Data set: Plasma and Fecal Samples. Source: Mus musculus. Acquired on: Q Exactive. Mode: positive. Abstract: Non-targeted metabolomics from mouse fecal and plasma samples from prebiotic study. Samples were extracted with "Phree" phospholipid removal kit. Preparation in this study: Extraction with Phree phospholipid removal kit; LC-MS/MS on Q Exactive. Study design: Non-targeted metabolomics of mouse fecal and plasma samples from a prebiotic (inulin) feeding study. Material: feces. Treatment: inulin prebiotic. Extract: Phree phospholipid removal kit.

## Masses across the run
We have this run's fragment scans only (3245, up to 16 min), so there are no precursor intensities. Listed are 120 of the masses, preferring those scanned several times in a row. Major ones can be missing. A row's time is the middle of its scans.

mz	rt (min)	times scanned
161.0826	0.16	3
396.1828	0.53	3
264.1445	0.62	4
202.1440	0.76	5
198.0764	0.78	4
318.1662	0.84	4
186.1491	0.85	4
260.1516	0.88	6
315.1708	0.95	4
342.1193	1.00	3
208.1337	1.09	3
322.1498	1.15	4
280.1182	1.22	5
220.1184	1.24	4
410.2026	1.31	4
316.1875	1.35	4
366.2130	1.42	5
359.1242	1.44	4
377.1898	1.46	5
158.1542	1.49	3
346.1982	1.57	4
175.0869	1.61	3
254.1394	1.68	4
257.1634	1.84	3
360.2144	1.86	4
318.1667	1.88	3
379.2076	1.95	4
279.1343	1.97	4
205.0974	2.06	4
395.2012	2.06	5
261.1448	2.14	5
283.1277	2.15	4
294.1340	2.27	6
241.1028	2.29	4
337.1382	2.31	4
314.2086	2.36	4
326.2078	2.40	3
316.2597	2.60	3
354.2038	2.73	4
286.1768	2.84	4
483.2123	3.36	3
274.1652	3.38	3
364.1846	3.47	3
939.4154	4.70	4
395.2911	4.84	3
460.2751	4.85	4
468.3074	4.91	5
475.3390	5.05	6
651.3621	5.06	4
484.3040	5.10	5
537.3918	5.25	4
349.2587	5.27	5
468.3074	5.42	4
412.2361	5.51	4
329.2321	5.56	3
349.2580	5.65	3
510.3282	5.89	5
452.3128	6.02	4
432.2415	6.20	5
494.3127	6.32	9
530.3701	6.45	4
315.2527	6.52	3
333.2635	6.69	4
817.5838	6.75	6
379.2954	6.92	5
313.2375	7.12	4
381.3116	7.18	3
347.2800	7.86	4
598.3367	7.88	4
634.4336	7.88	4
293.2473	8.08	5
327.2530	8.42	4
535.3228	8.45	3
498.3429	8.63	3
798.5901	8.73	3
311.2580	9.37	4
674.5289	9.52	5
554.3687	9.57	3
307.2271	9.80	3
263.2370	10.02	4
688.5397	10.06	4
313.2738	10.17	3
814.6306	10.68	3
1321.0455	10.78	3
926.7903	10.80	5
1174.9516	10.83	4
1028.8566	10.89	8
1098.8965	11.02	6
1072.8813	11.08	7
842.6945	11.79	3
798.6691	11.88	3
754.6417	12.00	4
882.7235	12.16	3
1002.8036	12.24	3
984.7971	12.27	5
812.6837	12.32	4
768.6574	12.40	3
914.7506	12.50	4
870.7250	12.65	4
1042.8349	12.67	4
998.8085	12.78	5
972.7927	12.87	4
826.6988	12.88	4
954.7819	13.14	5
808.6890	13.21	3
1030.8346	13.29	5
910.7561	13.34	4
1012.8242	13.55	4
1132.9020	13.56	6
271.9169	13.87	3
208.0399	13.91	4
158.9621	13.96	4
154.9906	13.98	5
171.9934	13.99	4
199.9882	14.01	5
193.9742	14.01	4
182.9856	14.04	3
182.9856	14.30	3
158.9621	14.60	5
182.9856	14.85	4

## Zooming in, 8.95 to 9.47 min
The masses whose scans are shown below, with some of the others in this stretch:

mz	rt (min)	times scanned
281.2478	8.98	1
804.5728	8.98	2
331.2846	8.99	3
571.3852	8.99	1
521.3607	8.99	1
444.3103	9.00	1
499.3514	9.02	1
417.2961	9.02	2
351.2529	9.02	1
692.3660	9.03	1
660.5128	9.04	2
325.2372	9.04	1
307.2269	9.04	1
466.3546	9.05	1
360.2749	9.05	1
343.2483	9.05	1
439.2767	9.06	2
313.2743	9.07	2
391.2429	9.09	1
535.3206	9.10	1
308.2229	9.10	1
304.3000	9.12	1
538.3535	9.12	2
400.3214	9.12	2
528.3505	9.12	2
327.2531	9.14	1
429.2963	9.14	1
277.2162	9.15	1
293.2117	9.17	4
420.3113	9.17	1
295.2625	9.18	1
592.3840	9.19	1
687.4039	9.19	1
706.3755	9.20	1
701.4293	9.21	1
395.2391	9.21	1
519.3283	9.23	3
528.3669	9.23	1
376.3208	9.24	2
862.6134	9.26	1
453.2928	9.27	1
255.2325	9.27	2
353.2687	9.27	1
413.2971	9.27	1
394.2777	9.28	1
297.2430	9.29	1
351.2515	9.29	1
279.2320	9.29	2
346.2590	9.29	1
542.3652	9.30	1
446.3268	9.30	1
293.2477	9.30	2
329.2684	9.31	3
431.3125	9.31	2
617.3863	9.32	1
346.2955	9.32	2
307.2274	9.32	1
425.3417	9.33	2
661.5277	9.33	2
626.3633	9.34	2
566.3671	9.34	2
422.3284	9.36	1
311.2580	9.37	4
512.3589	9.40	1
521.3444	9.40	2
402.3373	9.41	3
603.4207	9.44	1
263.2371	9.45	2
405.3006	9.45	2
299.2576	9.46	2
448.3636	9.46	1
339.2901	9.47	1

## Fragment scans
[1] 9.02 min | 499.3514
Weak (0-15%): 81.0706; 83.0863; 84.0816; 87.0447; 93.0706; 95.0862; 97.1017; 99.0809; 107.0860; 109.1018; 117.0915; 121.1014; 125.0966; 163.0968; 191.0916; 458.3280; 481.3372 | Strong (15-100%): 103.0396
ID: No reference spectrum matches. Ranked ion formulas (unconfirmed): C30H47N2O4+ 0.42; C23H52N2O7P+ 0.32; C28H48N2NaO4+ 0.17. Fragments with one fitting formula: 125.0966 C8H13O+, 121.1014 C9H13+, 117.0915 C6H13O2+, 109.1018 C8H13+, 107.0860 C8H11+, 103.0396 C4H7O3+, 99.0809 C6H11O+, 97.1017 C7H13+, 95.0862 C7H11+, 93.0706 C7H9+, 87.0447 C4H7O2+, 84.0816 C5H10N+, 83.0863 C6H11+, 81.0706 C6H9+.

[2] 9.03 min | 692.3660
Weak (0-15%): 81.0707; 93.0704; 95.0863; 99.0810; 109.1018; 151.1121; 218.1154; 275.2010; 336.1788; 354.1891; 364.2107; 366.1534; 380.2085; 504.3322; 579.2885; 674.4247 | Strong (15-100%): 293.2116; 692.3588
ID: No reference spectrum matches. No formula scored well. Fragments with one fitting formula: 151.1121 C10H15O+, 109.1018 C8H13+, 99.0810 C6H11O+, 95.0863 C7H11+, 93.0704 C7H9+, 81.0707 C6H9+.

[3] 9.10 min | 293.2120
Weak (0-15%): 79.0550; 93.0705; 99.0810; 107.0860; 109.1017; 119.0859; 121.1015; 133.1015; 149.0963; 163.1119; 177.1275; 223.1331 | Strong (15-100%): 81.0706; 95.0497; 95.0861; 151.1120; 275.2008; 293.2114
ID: Composition C18H29O3+; not identified further. Confidence 1.00.
Annotated peaks:
  m/z 293.2114 C18H29O3+ (precursor)
  m/z 275.2008 C18H27O2+
  m/z 223.1331 C13H19O3+
  m/z 177.1275 C12H17O+
  m/z 163.1119 C11H15O+
  m/z 151.1120 C10H15O+
  m/z 149.0963 C10H13O+
  m/z 133.1015 C10H13+
  m/z 121.1015 C9H13+
  m/z 119.0859 C9H11+
  m/z 109.1017 C8H13+
  m/z 107.0860 C8H11+
  m/z 99.0810 C6H11O+
  m/z 95.0861 C7H11+
  m/z 95.0497 C6H7O+
  m/z 93.0705 C7H9+
  m/z 81.0706 C6H9+
  m/z 79.0550 C6H7+

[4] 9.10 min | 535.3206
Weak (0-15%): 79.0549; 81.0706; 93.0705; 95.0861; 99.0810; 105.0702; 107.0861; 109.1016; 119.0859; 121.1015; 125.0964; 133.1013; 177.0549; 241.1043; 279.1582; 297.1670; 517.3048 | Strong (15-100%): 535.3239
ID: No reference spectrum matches. No formula scored well. Fragments with one fitting formula: 133.1013 C10H13+, 125.0964 C8H13O+, 121.1015 C9H13+, 119.0859 C9H11+, 109.1016 C8H13+, 107.0861 C8H11+, 105.0702 C8H9+, 99.0810 C6H11O+, 95.0861 C7H11+, 93.0705 C7H9+, 81.0706 C6H9+, 79.0549 C6H7+.

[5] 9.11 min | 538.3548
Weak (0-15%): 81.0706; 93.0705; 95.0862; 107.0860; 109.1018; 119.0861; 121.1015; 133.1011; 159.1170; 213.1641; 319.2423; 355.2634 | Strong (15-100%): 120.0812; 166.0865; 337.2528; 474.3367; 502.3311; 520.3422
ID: Composition C33H48NO5+; not identified further. Confidence 1.00. Likely class: Steroids and steroid derivatives.
Annotated peaks:
  m/z 520.3422 C33H46NO4+
  m/z 502.3311 C33H44NO3+
  m/z 474.3367 C32H44NO2+
  m/z 355.2634 C24H35O2+
  m/z 337.2528 C24H33O+
  m/z 319.2423 C24H31+
  m/z 213.1641 C16H21+
  m/z 166.0865 C9H12NO2+
  m/z 159.1170 C12H15+
  m/z 133.1011 C10H13+
  m/z 121.1015 C9H13+
  m/z 120.0812 C8H10N+
  m/z 119.0861 C9H11+
  m/z 109.1018 C8H13+
  m/z 107.0860 C8H11+
  m/z 95.0862 C7H11+
  m/z 93.0705 C7H9+
  m/z 81.0706 C6H9+

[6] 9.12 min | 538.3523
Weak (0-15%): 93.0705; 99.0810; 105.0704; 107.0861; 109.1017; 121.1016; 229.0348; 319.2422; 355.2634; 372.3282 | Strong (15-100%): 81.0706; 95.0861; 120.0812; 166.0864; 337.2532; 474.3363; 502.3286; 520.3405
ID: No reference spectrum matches. Ranked ion formulas (unconfirmed): C31H49NNaO5+ 0.09. Neutral losses: CH2O2 + H2O to 474.3363. Fragments with one fitting formula: 121.1016 C9H13+, 120.0812 C8H10N+, 109.1017 C8H13+, 107.0861 C8H11+, 105.0704 C8H9+, 99.0810 C6H11O+, 95.0861 C7H11+, 93.0705 C7H9+, 81.0706 C6H9+. Often a marker: 120.0812 (phenylalanine immonium); isomers are possible.

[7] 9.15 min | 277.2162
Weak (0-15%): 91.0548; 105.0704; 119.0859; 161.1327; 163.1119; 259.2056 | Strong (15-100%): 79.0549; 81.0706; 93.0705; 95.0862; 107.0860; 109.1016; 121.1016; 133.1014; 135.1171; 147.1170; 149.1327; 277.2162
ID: Composition C18H29O2+; not identified further. Confidence 1.00.
Annotated peaks:
  m/z 277.2162 C18H29O2+ (precursor)
  m/z 259.2056 C18H27O+
  m/z 163.1119 C11H15O+
  m/z 161.1327 C12H17+
  m/z 149.1327 C11H17+
  m/z 147.1170 C11H15+
  m/z 135.1171 C10H15+
  m/z 133.1014 C10H13+
  m/z 121.1016 C9H13+
  m/z 119.0859 C9H11+
  m/z 109.1016 C8H13+
  m/z 107.0860 C8H11+
  m/z 105.0704 C8H9+
  m/z 95.0862 C7H11+
  m/z 93.0705 C7H9+
  m/z 91.0548 C7H7+
  m/z 81.0706 C6H9+
  m/z 79.0549 C6H7+

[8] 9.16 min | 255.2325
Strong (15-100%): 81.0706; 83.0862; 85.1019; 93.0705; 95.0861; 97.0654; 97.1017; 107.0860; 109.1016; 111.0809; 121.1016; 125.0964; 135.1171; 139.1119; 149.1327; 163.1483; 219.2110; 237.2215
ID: Composition C16H31O2+; not identified further. Confidence 1.00. Likely class: Fatty Acyls.
Annotated peaks:
  m/z 237.2215 C16H29O+
  m/z 219.2110 C16H27+
  m/z 139.1119 C9H15O+
  m/z 135.1171 C10H15+
  m/z 125.0964 C8H13O+
  m/z 121.1016 C9H13+
  m/z 111.0809 C7H11O+
  m/z 109.1016 C8H13+
  m/z 107.0860 C8H11+
  m/z 97.1017 C7H13+
  m/z 97.0654 C6H9O+
  m/z 95.0861 C7H11+
  m/z 93.0705 C7H9+
  m/z 85.1019 C6H13+
  m/z 83.0862 C6H11+
  m/z 81.0706 C6H9+

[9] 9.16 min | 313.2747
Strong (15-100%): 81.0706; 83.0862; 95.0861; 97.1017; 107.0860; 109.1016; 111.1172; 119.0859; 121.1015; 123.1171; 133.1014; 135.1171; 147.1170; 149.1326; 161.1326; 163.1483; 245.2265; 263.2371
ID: Composition C19H37O3+; not identified further. Confidence 1.00. Likely class: Fatty Acyls.
Annotated peaks:
  m/z 263.2371 C18H31O+
  m/z 245.2265 C18H29+
  m/z 163.1483 C12H19+
  m/z 161.1326 C12H17+
  m/z 149.1326 C11H17+
  m/z 147.1170 C11H15+
  m/z 135.1171 C10H15+
  m/z 133.1014 C10H13+
  m/z 123.1171 C9H15+
  m/z 121.1015 C9H13+
  m/z 119.0859 C9H11+
  m/z 111.1172 C8H15+
  m/z 109.1016 C8H13+
  m/z 107.0860 C8H11+
  m/z 97.1017 C7H13+
  m/z 95.0861 C7H11+
  m/z 83.0862 C6H11+
  m/z 81.0706 C6H9+

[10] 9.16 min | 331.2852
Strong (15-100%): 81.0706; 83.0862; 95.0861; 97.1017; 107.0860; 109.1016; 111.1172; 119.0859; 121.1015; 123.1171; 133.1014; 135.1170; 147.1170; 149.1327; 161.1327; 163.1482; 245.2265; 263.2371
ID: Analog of Neodihydroprotolichesterinic acid (CC1C(=O)OC(CCCCCCCCCC(C)(C)C)C1C(=O)O); mass difference +4.0313, +H4. So [M+H]+ of C19H38O4. The formula is firmer than the structure.
Annotated peaks:
  m/z 263.2371 C18H31O+
  m/z 245.2265 C18H29+
  m/z 163.1482 C12H19+
  m/z 161.1327 C12H17+
  m/z 147.1170 C11H15+
  m/z 135.1170 C10H15+
  m/z 133.1014 C10H13+
  m/z 123.1171 C9H15+
  m/z 121.1015 C9H13+
  m/z 119.0859 C9H11+
  m/z 111.1172 C8H15+
  m/z 109.1016 C8H13+
  m/z 107.0860 C8H11+
  m/z 97.1017 C7H13+
  m/z 95.0861 C7H11+
  m/z 83.0862 C6H11+
  m/z 81.0706 C6H9+

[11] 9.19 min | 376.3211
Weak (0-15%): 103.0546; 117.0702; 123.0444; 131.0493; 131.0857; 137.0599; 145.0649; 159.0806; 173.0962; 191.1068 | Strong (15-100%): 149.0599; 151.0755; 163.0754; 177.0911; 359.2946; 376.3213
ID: Composition C24H42NO2+; not identified further. Confidence 1.00. Likely class: Carboxylic acids and derivatives.
Annotated peaks:
  m/z 376.3213 C24H42NO2+ (precursor)
  m/z 359.2946 C24H39O2+
  m/z 177.0911 C11H13O2+
  m/z 163.0754 C10H11O2+
  m/z 159.0806 C11H11O+
  m/z 151.0755 C9H11O2+
  m/z 149.0599 C9H9O2+
  m/z 145.0649 C10H9O+
  m/z 137.0599 C8H9O2+
  m/z 131.0493 C9H7O+
  m/z 123.0444 C7H7O2+

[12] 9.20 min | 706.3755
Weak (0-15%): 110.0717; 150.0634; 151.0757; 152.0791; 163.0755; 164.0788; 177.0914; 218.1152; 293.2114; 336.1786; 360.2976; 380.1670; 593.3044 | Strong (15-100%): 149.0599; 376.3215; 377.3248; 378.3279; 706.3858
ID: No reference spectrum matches. Ranked ion formulas (unconfirmed): C32H56N3O14+ 0.21.

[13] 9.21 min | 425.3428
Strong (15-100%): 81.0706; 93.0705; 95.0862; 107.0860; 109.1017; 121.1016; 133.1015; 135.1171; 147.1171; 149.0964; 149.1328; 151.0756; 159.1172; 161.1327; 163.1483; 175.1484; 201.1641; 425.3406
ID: Composition C29H45O2+; not identified further. Confidence 0.90.
Annotated peaks:
  m/z 425.3406 C29H45O2+ (precursor)
  m/z 201.1641 C15H21+
  m/z 175.1484 C13H19+
  m/z 163.1483 C12H19+
  m/z 161.1327 C12H17+
  m/z 159.1172 C12H15+
  m/z 151.0756 C9H11O2+
  m/z 149.1328 C11H17+
  m/z 149.0964 C10H13O+
  m/z 147.1171 C11H15+
  m/z 135.1171 C10H15+
  m/z 133.1015 C10H13+
  m/z 121.1016 C9H13+
  m/z 109.1017 C8H13+
  m/z 107.0860 C8H11+
  m/z 95.0862 C7H11+
  m/z 93.0705 C7H9+
  m/z 81.0706 C6H9+

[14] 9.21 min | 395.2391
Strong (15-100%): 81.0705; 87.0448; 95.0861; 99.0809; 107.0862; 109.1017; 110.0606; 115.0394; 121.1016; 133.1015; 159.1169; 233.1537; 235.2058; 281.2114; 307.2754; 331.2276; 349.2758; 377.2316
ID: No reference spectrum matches. Ranked ion formulas (unconfirmed): C17H35N2O8+ 0.45. Fragments with one fitting formula: 159.1169 C12H15+, 133.1015 C10H13+, 121.1016 C9H13+, 115.0394 C5H7O3+, 110.0606 C6H8NO+, 109.1017 C8H13+, 107.0862 C8H11+, 99.0809 C6H11O+, 95.0861 C7H11+, 87.0448 C4H7O2+, 81.0705 C6H9+.

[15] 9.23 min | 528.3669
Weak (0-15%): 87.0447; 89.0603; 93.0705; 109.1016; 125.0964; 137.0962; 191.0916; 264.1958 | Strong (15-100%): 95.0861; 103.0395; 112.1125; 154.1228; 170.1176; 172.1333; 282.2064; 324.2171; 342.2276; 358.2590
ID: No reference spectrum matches. Ranked ion formulas (unconfirmed): C32H50NO5+ 0.31. Fragments with one fitting formula: 125.0964 C8H13O+, 112.1125 C7H14N+, 109.1016 C8H13+, 103.0395 C4H7O3+, 95.0861 C7H11+, 93.0705 C7H9+, 89.0603 C4H9O2+, 87.0447 C4H7O2+.

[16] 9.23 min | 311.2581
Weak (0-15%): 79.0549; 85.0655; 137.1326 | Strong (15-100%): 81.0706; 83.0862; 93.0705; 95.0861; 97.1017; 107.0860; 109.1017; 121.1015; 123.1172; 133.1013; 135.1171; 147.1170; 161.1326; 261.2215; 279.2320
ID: Composition C19H35O3+; not identified further. Confidence 1.00.
Annotated peaks:
  m/z 279.2320 C18H31O2+
  m/z 261.2215 C18H29O+
  m/z 161.1326 C12H17+
  m/z 147.1170 C11H15+
  m/z 137.1326 C10H17+
  m/z 135.1171 C10H15+
  m/z 133.1013 C10H13+
  m/z 123.1172 C9H15+
  m/z 121.1015 C9H13+
  m/z 109.1017 C8H13+
  m/z 107.0860 C8H11+
  m/z 97.1017 C7H13+
  m/z 95.0861 C7H11+
  m/z 93.0705 C7H9+
  m/z 85.0655 C5H9O+
  m/z 83.0862 C6H11+
  m/z 81.0706 C6H9+
  m/z 79.0549 C6H7+

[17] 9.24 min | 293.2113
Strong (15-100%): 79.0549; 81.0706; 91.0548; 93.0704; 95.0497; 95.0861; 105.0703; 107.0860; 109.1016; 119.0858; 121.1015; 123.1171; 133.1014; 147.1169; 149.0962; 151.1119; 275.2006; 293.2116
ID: Composition C18H29O3+; not identified further. Confidence 1.00. Likely class: Fatty Acyls.
Annotated peaks:
  m/z 293.2116 C18H29O3+ (precursor)
  m/z 275.2006 C18H27O2+
  m/z 151.1119 C10H15O+
  m/z 149.0962 C10H13O+
  m/z 147.1169 C11H15+
  m/z 133.1014 C10H13+
  m/z 123.1171 C9H15+
  m/z 121.1015 C9H13+
  m/z 119.0858 C9H11+
  m/z 109.1016 C8H13+
  m/z 107.0860 C8H11+
  m/z 105.0703 C8H9+
  m/z 95.0861 C7H11+
  m/z 95.0497 C6H7O+
  m/z 93.0704 C7H9+
  m/z 91.0548 C7H7+
  m/z 81.0706 C6H9+
  m/z 79.0549 C6H7+

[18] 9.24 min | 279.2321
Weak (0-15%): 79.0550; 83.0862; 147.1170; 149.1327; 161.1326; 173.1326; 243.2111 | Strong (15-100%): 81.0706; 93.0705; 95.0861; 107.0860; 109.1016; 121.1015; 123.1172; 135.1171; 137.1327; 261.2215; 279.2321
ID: Lipid FA 18:3 (C18H30O2, [M+H]+), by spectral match.
Annotated peaks:
  m/z 279.2321 C18H31O2+ (precursor)
  m/z 261.2215 C18H29O+
  m/z 243.2111 C18H27+
  m/z 161.1326 C12H17+
  m/z 149.1327 C11H17+
  m/z 147.1170 C11H15+
  m/z 137.1327 C10H17+
  m/z 135.1171 C10H15+
  m/z 123.1172 C9H15+
  m/z 121.1015 C9H13+
  m/z 109.1016 C8H13+
  m/z 107.0860 C8H11+
  m/z 95.0861 C7H11+
  m/z 93.0705 C7H9+
  m/z 83.0862 C6H11+
  m/z 81.0706 C6H9+
  m/z 79.0550 C6H7+

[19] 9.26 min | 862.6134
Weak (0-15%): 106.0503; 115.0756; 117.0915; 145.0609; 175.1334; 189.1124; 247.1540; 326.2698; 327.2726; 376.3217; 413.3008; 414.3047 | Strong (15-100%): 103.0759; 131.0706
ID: Ion formula probably C42H88NO16+. Confidence 0.57.
Annotated peaks:
  m/z 189.1124 C9H17O4+
  m/z 175.1334 C9H19O3+
  m/z 131.0706 C6H11O3+
  m/z 117.0915 C6H13O2+
  m/z 103.0759 C5H11O2+
Possible structures for C42H84O16 [M+NH4]+ (probability):
  CC(O)COC(C)COC(C)COC(C)COC(C)COC(C)COC(C)COC(C)COC(C)COC(C)COC(C)COC(C)COC(C)COC(C)C(=O)O (in silico) 0.08
  CC(O)COC(C)COC(C)COC(C)COC(C)COC(C)COC(C)COC(C)COC(C)COC(C)COC(C)COC(C)COC(C)COCCC(=O)O 0.05
  none of these 0.87

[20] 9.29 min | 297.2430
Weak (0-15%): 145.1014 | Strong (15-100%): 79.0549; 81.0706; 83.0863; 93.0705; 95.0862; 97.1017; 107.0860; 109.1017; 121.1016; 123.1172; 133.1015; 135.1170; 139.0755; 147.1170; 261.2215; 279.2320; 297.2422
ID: Composition C18H33O3+; not identified further. Confidence 1.00.
Annotated peaks:
  m/z 297.2422 C18H33O3+ (precursor)
  m/z 279.2320 C18H31O2+
  m/z 261.2215 C18H29O+
  m/z 147.1170 C11H15+
  m/z 145.1014 C11H13+
  m/z 139.0755 C8H11O2+
  m/z 135.1170 C10H15+
  m/z 133.1015 C10H13+
  m/z 123.1172 C9H15+
  m/z 121.1016 C9H13+
  m/z 109.1017 C8H13+
  m/z 107.0860 C8H11+
  m/z 97.1017 C7H13+
  m/z 95.0862 C7H11+
  m/z 93.0705 C7H9+
  m/z 83.0863 C6H11+
  m/z 81.0706 C6H9+
  m/z 79.0549 C6H7+

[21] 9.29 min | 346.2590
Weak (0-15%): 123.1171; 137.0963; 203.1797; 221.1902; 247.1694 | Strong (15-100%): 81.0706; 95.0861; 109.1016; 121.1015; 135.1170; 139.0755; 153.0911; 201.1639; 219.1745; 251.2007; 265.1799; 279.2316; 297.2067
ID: Composition C18H36NO5+; not identified further. Confidence 1.00.
Annotated peaks:
  m/z 297.2067 C17H29O4+
  m/z 265.1799 C16H25O3+
  m/z 251.2007 C16H27O2+
  m/z 247.1694 C16H23O2+
  m/z 221.1902 C15H25O+
  m/z 219.1745 C15H23O+
  m/z 203.1797 C15H23+
  m/z 201.1639 C15H21+
  m/z 153.0911 C9H13O2+
  m/z 139.0755 C8H11O2+
  m/z 137.0963 C9H13O+
  m/z 135.1170 C10H15+
  m/z 123.1171 C9H15+
  m/z 121.1015 C9H13+
  m/z 109.1016 C8H13+
  m/z 95.0861 C7H11+
  m/z 81.0706 C6H9+

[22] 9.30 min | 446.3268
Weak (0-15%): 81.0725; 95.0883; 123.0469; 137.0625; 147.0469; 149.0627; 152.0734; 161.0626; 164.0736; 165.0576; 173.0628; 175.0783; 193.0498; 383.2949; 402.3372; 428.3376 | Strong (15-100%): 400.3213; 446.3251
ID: Composition C27H44NO4+; not identified further. This scan alone may not settle the call.

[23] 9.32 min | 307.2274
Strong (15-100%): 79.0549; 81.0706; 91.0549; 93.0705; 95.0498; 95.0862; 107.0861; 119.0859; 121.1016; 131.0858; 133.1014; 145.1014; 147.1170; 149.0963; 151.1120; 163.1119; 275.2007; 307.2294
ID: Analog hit: FA 18:2;O3 | [M+H-2H2O]+ | delta +14.0157 | +CH2. Ion formula C19H31O3+. Reads as one more CH2 (methylated form or homolog). The scaffold is a hypothesis.
Annotated peaks:
  m/z 307.2294 C19H31O3+ (precursor)
  m/z 275.2007 C18H27O2+
  m/z 163.1119 C11H15O+
  m/z 151.1120 C10H15O+
  m/z 149.0963 C10H13O+
  m/z 147.1170 C11H15+
  m/z 145.1014 C11H13+
  m/z 133.1014 C10H13+
  m/z 131.0858 C10H11+
  m/z 121.1016 C9H13+
  m/z 119.0859 C9H11+
  m/z 107.0861 C8H11+
  m/z 95.0862 C7H11+
  m/z 95.0498 C6H7O+
  m/z 93.0705 C7H9+
  m/z 91.0549 C7H7+
  m/z 81.0706 C6H9+
  m/z 79.0549 C6H7+

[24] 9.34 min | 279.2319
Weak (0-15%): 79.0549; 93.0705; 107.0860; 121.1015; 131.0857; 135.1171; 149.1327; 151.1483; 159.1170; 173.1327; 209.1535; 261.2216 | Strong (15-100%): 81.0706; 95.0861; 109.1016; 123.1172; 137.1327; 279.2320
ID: [M+H]+ of FA 18:3, C18H30O2; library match, given at the level the spectrum supports. Class: fatty acid.
Annotated peaks:
  m/z 279.2320 C18H31O2+ (precursor)
  m/z 261.2216 C18H29O+
  m/z 209.1535 C13H21O2+
  m/z 151.1483 C11H19+
  m/z 149.1327 C11H17+
  m/z 137.1327 C10H17+
  m/z 135.1171 C10H15+
  m/z 131.0857 C10H11+
  m/z 123.1172 C9H15+
  m/z 121.1015 C9H13+
  m/z 109.1016 C8H13+
  m/z 107.0860 C8H11+
  m/z 95.0861 C7H11+
  m/z 93.0705 C7H9+
  m/z 81.0706 C6H9+
  m/z 79.0549 C6H7+

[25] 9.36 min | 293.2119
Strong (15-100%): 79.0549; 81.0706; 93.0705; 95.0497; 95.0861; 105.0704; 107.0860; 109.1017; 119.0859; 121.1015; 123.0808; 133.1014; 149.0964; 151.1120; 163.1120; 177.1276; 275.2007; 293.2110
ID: Composition C18H29O3+; not identified further. Confidence 1.00.
Annotated peaks:
  m/z 293.2110 C18H29O3+ (precursor)
  m/z 275.2007 C18H27O2+
  m/z 177.1276 C12H17O+
  m/z 163.1120 C11H15O+
  m/z 151.1120 C10H15O+
  m/z 149.0964 C10H13O+
  m/z 133.1014 C10H13+
  m/z 123.0808 C8H11O+
  m/z 121.1015 C9H13+
  m/z 119.0859 C9H11+
  m/z 109.1017 C8H13+
  m/z 107.0860 C8H11+
  m/z 105.0704 C8H9+
  m/z 95.0861 C7H11+
  m/z 95.0497 C6H7O+
  m/z 93.0705 C7H9+
  m/z 81.0706 C6H9+
  m/z 79.0549 C6H7+

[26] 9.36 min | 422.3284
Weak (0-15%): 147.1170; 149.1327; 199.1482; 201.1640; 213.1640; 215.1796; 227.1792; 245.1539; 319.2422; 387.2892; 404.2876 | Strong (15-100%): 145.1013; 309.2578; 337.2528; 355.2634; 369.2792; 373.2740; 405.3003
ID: [M+NH4]+ of C25H40O4: methyl (3alpha)-3-hydroxy-12-oxocholan-24-oate, COC(=O)CCC(C)C1CCC2C3CCC4CC(O)CCC4(C)C3CC(=O)C12C, or an isomer much like it. Confidence 0.91. Likely class: Steroids and steroid derivatives.
Annotated peaks:
  m/z 405.3003 C25H41O4+
  m/z 387.2892 C25H39O3+
  m/z 373.2740 C24H37O3+
  m/z 369.2792 C25H37O2+
  m/z 355.2634 C24H35O2+
  m/z 337.2528 C24H33O+
  m/z 319.2422 C24H31+
  m/z 309.2578 C23H33+
  m/z 227.1792 C17H23+
  m/z 215.1796 C16H23+
  m/z 213.1640 C16H21+
  m/z 201.1640 C15H21+
  m/z 199.1482 C15H19+
  m/z 149.1327 C11H17+
  m/z 147.1170 C11H15+
  m/z 145.1013 C11H13+
Possible structures for C25H40O4 [M+NH4]+ (probability):
  methyl (3alpha)-3-hydroxy-12-oxocholan-24-oate, COC(=O)CCC(C)C1CCC2C3CCC4CC(O)CCC4(C)C3CC(=O)C12C 0.36
  COC1CCC2(C)C(CCC3C2CC(=O)C2(C)C(C(C)CCC(=O)O)CCC32)C1 0.09
  COC(=O)CCC(C)C1CCC2C3CCC4CCCCC4(C)C3C(O)C(=O)C12C 0.03
  none of these 0.52

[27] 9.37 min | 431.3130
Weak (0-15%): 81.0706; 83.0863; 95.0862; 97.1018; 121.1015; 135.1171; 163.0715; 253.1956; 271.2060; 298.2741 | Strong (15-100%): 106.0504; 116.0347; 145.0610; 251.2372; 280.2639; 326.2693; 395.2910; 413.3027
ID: Likely formula C22H42N2O6 ([M+H]+, ion C22H43N2O6+). Confidence 0.97.
Annotated peaks:
  m/z 413.3027 C22H41N2O5+
  m/z 395.2910 C22H39N2O4+
  m/z 326.2693 C19H36NO3+
  m/z 298.2741 C18H36NO2+
  m/z 280.2639 C18H34NO+
  m/z 271.2060 C19H27O+
  m/z 253.1956 C19H25+
  m/z 251.2372 C17H31O+
  m/z 163.0715 C5H11N2O4+
  m/z 145.0610 C5H9N2O3+
  m/z 135.1171 C10H15+
  m/z 121.1015 C9H13+
  m/z 116.0347 C4H6NO3+
  m/z 106.0504 C3H8NO3+
  m/z 97.1018 C7H13+
  m/z 95.0862 C7H11+
  m/z 83.0863 C6H11+
  m/z 81.0706 C6H9+

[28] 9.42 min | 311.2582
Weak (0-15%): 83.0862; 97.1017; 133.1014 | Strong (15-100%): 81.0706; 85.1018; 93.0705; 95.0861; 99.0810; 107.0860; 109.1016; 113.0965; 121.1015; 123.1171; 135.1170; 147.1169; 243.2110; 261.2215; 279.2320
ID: Composition C19H35O3+; not identified further. Confidence 1.00. Likely class: Fatty Acyls.
Annotated peaks:
  m/z 279.2320 C18H31O2+
  m/z 261.2215 C18H29O+
  m/z 243.2110 C18H27+
  m/z 147.1169 C11H15+
  m/z 135.1170 C10H15+
  m/z 133.1014 C10H13+
  m/z 123.1171 C9H15+
  m/z 121.1015 C9H13+
  m/z 113.0965 C7H13O+
  m/z 109.1016 C8H13+
  m/z 107.0860 C8H11+
  m/z 99.0810 C6H11O+
  m/z 97.1017 C7H13+
  m/z 95.0861 C7H11+
  m/z 93.0705 C7H9+
  m/z 85.1018 C6H13+
  m/z 83.0862 C6H11+
  m/z 81.0706 C6H9+

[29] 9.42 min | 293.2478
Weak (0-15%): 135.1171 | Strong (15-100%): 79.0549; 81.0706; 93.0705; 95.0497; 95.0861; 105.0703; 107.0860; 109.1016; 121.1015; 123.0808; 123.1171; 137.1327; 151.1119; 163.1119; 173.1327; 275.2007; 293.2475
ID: Composition C19H33O2+; not identified further. Confidence 1.00. Likely class: Fatty Acyls.
Annotated peaks:
  m/z 293.2475 C19H33O2+ (precursor)
  m/z 163.1119 C11H15O+
  m/z 151.1119 C10H15O+
  m/z 137.1327 C10H17+
  m/z 135.1171 C10H15+
  m/z 123.1171 C9H15+
  m/z 123.0808 C8H11O+
  m/z 121.1015 C9H13+
  m/z 109.1016 C8H13+
  m/z 107.0860 C8H11+
  m/z 105.0703 C8H9+
  m/z 95.0861 C7H11+
  m/z 95.0497 C6H7O+
  m/z 93.0705 C7H9+
  m/z 81.0706 C6H9+
  m/z 79.0549 C6H7+

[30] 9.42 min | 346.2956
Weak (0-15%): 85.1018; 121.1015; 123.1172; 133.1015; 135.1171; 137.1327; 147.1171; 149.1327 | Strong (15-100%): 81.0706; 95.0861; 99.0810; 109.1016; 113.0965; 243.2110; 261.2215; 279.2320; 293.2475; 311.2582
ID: Likely formula C19H36O4 ([M+NH4]+, ion C19H40NO4+). Confidence 0.97.
Annotated peaks:
  m/z 311.2582 C19H35O3+
  m/z 293.2475 C19H33O2+
  m/z 279.2320 C18H31O2+
  m/z 261.2215 C18H29O+
  m/z 243.2110 C18H27+
  m/z 149.1327 C11H17+
  m/z 147.1171 C11H15+
  m/z 137.1327 C10H17+
  m/z 135.1171 C10H15+
  m/z 133.1015 C10H13+
  m/z 123.1172 C9H15+
  m/z 121.1015 C9H13+
  m/z 113.0965 C7H13O+
  m/z 109.1016 C8H13+
  m/z 99.0810 C6H11O+
  m/z 95.0861 C7H11+
  m/z 85.1018 C6H13+
  m/z 81.0706 C6H9+

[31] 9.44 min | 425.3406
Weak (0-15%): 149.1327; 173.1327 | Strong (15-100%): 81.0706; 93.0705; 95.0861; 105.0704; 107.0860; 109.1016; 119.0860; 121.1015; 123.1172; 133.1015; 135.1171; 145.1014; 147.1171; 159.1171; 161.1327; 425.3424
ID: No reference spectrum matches. No formula scored well. Fragments with one fitting formula: 173.1327 C13H17+, 161.1327 C12H17+, 159.1171 C12H15+, 149.1327 C11H17+, 147.1171 C11H15+, 145.1014 C11H13+, 135.1171 C10H15+, 133.1015 C10H13+, 123.1172 C9H15+, 121.1015 C9H13+, 119.0860 C9H11+, 109.1016 C8H13+, 107.0860 C8H11+, 105.0704 C8H9+, 95.0861 C7H11+, 93.0705 C7H9+, 81.0706 C6H9+.

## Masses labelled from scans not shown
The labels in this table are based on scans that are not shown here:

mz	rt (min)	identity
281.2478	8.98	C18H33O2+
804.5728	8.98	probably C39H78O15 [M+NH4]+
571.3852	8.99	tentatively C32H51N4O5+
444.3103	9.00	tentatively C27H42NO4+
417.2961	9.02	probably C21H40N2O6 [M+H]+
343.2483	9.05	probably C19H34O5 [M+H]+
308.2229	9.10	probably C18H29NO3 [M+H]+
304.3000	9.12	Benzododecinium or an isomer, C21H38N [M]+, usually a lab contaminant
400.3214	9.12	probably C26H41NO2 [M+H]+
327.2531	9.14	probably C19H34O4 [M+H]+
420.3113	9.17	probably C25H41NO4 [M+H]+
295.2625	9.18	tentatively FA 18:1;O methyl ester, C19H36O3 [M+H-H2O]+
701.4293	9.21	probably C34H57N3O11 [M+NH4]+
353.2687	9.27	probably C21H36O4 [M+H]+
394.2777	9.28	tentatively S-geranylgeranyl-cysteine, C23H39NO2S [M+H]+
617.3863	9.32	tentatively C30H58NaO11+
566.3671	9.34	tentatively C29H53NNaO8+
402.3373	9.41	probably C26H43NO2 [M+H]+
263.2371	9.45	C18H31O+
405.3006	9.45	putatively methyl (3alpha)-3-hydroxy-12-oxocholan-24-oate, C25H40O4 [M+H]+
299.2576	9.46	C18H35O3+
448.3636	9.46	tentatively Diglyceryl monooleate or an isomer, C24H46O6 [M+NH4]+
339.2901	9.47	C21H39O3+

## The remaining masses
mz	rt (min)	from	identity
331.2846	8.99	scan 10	probably C19H38O4 [M+H]+
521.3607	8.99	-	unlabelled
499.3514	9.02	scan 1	unlabelled
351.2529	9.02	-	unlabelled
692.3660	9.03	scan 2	unlabelled
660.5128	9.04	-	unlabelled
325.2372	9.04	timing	probably [M+H-H2O]+ of the molecule that gives 343.2483 (C19H34O5)
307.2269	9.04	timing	probably [M+H-2H2O]+ of the molecule that gives 343.2483 (C19H34O5)
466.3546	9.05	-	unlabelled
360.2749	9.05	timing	probably [M+NH4]+ of the molecule that gives 343.2483 (C19H34O5)
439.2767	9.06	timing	probably [M+Na]+ of the molecule that gives 417.2961 (C21H40N2O6)
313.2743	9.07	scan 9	C19H37O3+
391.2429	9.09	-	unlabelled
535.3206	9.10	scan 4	unlabelled
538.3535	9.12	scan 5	C33H48NO5+
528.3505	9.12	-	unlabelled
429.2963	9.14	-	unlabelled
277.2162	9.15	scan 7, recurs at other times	C18H29O2+ (perhaps background, or a peak's tail)
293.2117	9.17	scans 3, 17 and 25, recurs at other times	C18H29O3+ (perhaps background, or a peak's tail)
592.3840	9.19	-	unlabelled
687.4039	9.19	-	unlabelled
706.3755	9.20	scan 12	unlabelled
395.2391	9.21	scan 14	unlabelled
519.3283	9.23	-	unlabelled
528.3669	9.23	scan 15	unlabelled
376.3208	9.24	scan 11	C24H42NO2+
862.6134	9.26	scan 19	tentatively C42H88NO16+
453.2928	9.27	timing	probably [M+Na]+ of the molecule that gives 431.3125 (C22H42N2O6)
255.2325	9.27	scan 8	C16H31O2+
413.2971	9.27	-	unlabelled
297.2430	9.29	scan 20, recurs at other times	C18H33O3+ (perhaps background, or a peak's tail)
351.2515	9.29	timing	probably [M+Na]+ of the molecule that gives 346.2955 (C19H36O4)
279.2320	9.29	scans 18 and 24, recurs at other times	putatively FA 18:3, C18H30O2 [M+H]+ (perhaps background, or a peak's tail)
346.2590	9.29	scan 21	C18H36NO5+
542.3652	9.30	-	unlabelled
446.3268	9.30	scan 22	probably C27H44NO4+
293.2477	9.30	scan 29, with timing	probably [M+H-2H2O]+ of the molecule that gives 346.2955 (C19H36O4)
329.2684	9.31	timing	probably [M+H]+ of the molecule that gives 346.2955 (C19H36O4)
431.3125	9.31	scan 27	probably C22H42N2O6 [M+H]+
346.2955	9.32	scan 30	probably C19H36O4 [M+NH4]+
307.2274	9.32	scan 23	C19H31O3+
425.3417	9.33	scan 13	C29H45O2+
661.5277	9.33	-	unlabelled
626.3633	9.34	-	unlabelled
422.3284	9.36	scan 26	methyl (3alpha)-3-hydroxy-12-oxocholan-24-oate or an isomer, C25H40O4 [M+NH4]+
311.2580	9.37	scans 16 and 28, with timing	probably [M+H-H2O]+ of the molecule that gives 346.2955 (C19H36O4)
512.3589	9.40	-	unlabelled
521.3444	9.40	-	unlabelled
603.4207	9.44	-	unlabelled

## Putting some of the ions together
- At 9.02 min, 2 masses probably come from one molecule, C21H40N2O6: 417.2961 [M+H]+ and 439.2767 [M+Na]+.
- At 9.05 min, 4 masses probably come from one molecule, C19H34O5: 343.2483 [M+H]+, 360.2749 [M+NH4]+, 325.2372 [M+H-H2O]+ and 307.2269 [M+H-2H2O]+.
- At 9.31 min, 2 masses probably come from one molecule, C22H42N2O6: 431.3125 [M+H]+ and 453.2928 [M+Na]+.
- At 9.32 min, 5 masses probably come from one molecule, C19H36O4: 346.2955 [M+NH4]+, 329.2684 [M+H]+, 351.2515 [M+Na]+, 311.2580 [M+H-H2O]+ and 293.2477 [M+H-2H2O]+.